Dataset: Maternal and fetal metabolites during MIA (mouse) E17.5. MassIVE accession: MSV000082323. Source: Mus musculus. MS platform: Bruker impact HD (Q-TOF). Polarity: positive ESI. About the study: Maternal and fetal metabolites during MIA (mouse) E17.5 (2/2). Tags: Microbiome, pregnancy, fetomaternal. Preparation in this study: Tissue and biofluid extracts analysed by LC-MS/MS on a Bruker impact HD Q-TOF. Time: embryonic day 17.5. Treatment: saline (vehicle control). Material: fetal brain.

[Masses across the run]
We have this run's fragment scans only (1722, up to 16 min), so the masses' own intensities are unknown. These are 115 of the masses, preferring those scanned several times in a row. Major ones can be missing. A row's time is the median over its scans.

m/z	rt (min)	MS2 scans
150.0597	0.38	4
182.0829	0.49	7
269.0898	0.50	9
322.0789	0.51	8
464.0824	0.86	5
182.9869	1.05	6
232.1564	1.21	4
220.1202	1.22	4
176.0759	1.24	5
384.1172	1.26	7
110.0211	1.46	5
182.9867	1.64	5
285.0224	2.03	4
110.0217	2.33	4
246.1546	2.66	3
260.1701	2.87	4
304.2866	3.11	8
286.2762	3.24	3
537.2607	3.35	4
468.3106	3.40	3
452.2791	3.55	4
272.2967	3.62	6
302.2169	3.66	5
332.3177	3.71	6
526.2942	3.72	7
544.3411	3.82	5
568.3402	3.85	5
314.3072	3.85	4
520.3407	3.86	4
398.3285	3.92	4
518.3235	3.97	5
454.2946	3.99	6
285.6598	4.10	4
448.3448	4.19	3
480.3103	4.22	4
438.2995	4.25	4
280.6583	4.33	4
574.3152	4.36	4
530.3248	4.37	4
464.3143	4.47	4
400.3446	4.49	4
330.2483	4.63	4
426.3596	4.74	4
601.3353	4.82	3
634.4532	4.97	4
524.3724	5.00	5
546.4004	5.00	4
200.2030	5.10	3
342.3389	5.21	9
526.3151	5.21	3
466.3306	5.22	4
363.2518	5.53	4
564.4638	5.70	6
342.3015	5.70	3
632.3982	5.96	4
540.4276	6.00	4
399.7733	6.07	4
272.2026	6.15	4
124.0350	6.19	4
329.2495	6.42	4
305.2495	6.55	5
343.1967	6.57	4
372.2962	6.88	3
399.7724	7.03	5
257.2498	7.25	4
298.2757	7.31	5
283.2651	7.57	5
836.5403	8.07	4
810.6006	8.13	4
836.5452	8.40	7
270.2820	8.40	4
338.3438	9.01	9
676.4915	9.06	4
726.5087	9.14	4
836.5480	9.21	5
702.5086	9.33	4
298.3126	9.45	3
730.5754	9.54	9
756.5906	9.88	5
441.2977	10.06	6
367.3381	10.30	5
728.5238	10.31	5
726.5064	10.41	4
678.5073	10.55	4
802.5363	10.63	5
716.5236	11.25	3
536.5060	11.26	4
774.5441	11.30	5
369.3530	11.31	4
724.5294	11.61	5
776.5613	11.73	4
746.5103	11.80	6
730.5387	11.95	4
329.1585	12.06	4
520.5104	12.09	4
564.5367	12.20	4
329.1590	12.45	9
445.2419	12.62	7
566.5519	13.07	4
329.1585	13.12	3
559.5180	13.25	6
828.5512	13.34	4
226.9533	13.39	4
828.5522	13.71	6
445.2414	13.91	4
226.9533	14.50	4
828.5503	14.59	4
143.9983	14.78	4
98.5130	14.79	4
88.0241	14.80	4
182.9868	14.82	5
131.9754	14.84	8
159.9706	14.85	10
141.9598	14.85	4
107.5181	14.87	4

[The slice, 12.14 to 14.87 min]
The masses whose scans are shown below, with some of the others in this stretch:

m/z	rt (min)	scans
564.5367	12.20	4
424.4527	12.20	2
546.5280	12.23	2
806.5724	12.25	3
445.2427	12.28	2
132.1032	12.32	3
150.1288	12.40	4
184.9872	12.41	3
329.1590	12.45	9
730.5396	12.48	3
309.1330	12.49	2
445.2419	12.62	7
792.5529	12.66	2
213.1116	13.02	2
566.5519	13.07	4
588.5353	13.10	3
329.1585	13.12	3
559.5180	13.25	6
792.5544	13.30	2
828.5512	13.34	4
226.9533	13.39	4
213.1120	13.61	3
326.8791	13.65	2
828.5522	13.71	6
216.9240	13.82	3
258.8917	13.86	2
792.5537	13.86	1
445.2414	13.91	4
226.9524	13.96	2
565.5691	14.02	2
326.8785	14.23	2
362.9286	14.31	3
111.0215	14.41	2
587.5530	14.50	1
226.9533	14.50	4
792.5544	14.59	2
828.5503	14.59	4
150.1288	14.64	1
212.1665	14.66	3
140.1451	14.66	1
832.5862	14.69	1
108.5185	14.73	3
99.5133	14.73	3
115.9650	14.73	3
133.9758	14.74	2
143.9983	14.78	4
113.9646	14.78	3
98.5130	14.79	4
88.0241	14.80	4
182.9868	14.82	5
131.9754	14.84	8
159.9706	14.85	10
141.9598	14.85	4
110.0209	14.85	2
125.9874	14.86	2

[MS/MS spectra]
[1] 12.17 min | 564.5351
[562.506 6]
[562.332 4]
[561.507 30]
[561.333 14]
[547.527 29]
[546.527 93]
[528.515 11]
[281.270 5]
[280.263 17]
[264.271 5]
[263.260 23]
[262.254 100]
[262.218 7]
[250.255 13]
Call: C36H70NO3+; most likely C36H69NO3 as [M+H]+. No structure assigned. Class: Sphingolipids.
Annotated peaks: m/z 250.255 C17H32N+; m/z 262.218 C17H28NO+; m/z 262.254 C18H32N+; m/z 264.271 C18H34N+; m/z 280.263 C18H34NO+; m/z 528.515 C36H66NO+; m/z 546.527 C36H68NO2+

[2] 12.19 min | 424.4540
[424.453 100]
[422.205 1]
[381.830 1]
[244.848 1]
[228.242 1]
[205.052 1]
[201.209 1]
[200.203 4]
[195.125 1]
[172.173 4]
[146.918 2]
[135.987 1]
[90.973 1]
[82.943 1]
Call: Ion formula probably C28H58NO+. This scan alone may not settle the call.

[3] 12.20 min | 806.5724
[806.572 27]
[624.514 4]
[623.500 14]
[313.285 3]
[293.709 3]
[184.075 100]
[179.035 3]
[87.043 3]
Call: Probably PC 38:6, C46H80NO8P, as [M+H]+.
Annotated peaks: m/z 184.075 C5H15NO4P+; m/z 806.572 C46H81NO8P+ precursor

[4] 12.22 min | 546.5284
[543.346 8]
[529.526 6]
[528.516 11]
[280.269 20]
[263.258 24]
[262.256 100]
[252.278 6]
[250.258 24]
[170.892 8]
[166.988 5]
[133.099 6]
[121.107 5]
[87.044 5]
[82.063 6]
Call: Appears at about the same time as scan 1, and together they fit one molecule, C36H69NO3, as [M+H]+ there and [M+H-H2O]+ here. Without that clue: Ranked ion formulas (unconfirmed): C36H68NO2+ 0.83. Assuming C36H68NO2+: fragments: 528.516 C36H66NO+, 262.256 C18H32N+, 250.258 C17H32N+, 87.044 C4H7O2+.

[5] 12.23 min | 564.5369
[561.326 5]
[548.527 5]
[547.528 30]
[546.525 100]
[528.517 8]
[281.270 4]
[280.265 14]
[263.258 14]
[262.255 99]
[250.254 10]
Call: A weak lead: Cer 36:2;O2, C36H69NO3, [M+H]+.
Annotated peaks: m/z 250.254 C17H32N+; m/z 262.255 C18H32N+; m/z 280.265 C18H34NO+; m/z 528.517 C36H66NO+; m/z 546.525 C36H68NO2+

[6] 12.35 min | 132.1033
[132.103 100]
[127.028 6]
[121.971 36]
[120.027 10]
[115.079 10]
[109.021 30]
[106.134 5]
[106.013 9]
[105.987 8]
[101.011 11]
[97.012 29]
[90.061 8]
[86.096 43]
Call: Ion formula probably C6H14NO2+.

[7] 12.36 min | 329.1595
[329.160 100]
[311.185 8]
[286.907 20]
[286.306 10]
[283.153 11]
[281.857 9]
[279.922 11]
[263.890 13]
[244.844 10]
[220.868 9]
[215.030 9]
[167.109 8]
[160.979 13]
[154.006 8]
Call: Neutral losses: CH2O2 to 283.153, C6H10O5 to 167.109.

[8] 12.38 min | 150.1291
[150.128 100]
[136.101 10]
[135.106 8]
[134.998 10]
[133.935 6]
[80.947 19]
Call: Ion formula probably C10H16N+. This scan alone may not settle the call.

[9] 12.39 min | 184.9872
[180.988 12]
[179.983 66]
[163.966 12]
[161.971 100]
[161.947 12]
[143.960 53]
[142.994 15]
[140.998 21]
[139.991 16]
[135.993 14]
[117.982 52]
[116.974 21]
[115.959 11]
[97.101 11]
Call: Reads as inorganic or metal-containing ion.

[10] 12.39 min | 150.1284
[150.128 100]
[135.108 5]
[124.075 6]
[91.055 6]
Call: Ion formula probably C10H16N+.

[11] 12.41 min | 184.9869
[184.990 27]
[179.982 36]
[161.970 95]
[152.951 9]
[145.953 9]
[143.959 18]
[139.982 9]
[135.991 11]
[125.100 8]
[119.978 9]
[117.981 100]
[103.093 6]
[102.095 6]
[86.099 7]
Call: Reads as inorganic or metal-containing ion.

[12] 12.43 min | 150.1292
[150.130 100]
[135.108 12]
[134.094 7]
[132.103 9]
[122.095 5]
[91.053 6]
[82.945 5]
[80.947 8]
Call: Ion formula probably C10H16N+. This scan alone may not settle the call.

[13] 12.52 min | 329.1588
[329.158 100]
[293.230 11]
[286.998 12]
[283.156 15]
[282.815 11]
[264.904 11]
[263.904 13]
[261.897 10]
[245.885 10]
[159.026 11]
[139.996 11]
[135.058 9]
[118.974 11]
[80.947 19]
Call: Neutral losses: CH2O2 to 283.156.

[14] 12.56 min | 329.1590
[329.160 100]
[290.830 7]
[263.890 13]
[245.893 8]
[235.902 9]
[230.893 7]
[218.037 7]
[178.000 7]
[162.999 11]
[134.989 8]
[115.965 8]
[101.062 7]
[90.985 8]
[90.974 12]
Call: Fragments with one fitting formula: 101.062 C5H9O2+.

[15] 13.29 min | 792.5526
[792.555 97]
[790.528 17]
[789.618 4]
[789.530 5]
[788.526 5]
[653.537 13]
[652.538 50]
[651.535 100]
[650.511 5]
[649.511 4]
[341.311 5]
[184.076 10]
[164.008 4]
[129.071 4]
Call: The ion is C45H79NO8P+.

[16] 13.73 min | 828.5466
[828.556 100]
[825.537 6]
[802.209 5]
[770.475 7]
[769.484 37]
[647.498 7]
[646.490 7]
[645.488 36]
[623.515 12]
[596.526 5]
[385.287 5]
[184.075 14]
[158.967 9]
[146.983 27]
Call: The ion is C46H80NNaO8P+. Class: Glycerophospholipids. This scan alone may not settle the call.
Annotated peaks: m/z 146.983 C2H5NaO4P+; m/z 769.484 C43H71NaO8P+; m/z 770.475 C42H70NNaO8P+; m/z 828.556 C46H80NNaO8P+ precursor

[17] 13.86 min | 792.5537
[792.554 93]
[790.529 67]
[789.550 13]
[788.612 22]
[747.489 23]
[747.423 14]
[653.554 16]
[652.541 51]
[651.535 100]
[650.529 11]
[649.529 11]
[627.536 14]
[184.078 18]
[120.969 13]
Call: The ion is C45H79NO8P+.

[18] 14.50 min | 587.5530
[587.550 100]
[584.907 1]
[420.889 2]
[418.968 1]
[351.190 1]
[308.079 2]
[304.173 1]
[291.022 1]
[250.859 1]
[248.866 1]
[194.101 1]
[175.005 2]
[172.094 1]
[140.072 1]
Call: Ion formula probably C36H72N2NaO2+. Another ion of the same compound would help confirm this.

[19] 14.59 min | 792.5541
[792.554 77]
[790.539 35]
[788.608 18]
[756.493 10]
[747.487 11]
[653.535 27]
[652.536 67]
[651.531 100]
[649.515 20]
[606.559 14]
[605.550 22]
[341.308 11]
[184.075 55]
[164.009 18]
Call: The ion is C45H79NO8P+. Class: Glycerophospholipids.
Annotated peaks: m/z 184.075 C5H15NO4P+; m/z 341.308 C21H41O3+; m/z 792.554 C45H79NO8P+ precursor

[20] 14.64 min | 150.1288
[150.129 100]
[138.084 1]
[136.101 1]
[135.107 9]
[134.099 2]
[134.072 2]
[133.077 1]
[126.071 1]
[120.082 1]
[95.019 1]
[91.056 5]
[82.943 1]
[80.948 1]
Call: The ion is C10H16N+. This scan alone may not settle the call.

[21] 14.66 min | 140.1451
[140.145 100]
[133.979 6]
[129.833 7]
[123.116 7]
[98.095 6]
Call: Ion formula probably C9H18N+. This scan alone may not settle the call.

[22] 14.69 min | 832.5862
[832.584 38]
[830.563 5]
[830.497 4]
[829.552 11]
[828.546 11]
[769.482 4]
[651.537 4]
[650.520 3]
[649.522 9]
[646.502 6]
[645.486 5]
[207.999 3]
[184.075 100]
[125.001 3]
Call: C48H83NO8P+; most likely C48H82NO8P as [M+H]+. No structure assigned. Class: Glycerophospholipids.
Annotated peaks: m/z 184.075 C5H15NO4P+; m/z 645.486 C36H70O7P+; m/z 646.502 C39H69NO4P+; m/z 832.584 C48H83NO8P+ precursor

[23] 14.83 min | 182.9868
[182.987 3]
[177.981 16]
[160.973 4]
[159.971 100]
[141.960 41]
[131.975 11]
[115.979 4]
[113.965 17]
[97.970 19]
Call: Reads as inorganic or metal-containing ion.

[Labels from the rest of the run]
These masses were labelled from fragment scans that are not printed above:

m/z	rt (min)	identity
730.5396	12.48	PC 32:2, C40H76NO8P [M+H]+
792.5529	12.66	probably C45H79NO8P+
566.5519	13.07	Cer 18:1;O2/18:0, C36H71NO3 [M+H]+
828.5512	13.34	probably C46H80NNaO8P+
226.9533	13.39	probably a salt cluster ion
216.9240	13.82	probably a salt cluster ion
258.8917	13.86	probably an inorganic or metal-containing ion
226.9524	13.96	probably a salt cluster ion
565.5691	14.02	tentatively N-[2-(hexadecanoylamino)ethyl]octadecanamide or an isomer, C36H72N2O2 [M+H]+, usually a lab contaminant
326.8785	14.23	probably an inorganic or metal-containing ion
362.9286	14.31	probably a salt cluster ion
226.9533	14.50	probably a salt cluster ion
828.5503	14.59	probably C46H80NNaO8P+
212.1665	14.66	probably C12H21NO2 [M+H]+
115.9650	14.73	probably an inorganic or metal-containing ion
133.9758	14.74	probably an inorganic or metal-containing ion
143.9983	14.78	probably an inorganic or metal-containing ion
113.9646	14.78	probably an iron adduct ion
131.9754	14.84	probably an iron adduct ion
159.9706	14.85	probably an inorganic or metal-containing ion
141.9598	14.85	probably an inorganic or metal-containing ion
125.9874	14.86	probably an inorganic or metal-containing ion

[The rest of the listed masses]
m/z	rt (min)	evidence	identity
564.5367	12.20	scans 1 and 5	tentatively Cer 36:2;O2, C36H69NO3 [M+H]+
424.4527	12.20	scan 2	tentatively C28H58NO+
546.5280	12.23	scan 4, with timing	probably [M+H-H2O]+ of the molecule that gives 564.5367 (tentatively Cer 36:2;O2)
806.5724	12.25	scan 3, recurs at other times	likely PC 38:6, C46H80NO8P [M+H]+ (perhaps background, or a peak's tail)
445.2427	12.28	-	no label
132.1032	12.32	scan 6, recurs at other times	tentatively C6H14NO2+ (perhaps background, or a peak's tail)
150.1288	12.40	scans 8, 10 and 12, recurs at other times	tentatively C10H16N+ (perhaps background, or a peak's tail)
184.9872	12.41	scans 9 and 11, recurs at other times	probably an inorganic or metal-containing ion (perhaps background, or a peak's tail)
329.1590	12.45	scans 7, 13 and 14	no label
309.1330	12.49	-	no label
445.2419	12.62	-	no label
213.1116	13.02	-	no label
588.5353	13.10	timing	probably [M+Na]+ of the molecule that gives 566.5519 (Cer 18:1;O2/18:0)
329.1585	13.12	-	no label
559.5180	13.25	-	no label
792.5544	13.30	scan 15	probably C45H79NO8P+
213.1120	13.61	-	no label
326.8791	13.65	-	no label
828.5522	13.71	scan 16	probably C46H80NNaO8P+
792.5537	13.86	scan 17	probably C45H79NO8P+
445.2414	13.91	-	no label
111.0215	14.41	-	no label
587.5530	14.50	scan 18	tentatively C36H72N2NaO2+
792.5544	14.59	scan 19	C45H79NO8P+
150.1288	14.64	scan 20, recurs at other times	probably C10H16N+ (perhaps background, or a peak's tail)
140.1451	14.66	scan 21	tentatively C9H18N+
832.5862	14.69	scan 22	probably C48H82NO8P [M+H]+
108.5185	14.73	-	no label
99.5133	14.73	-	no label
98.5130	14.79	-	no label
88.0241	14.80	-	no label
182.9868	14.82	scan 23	probably an inorganic or metal-containing ion
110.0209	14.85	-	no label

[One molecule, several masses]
- At 12.20 min, 2 masses probably come from one molecule, tentatively Cer 36:2;O2 (C36H69NO3): 564.5367 [M+H]+ and 546.5280 [M+H-H2O]+.
- At 13.07 min, 2 masses probably come from one molecule, Cer 18:1;O2/18:0 (C36H71NO3): 566.5519 [M+H]+ and 588.5353 [M+Na]+.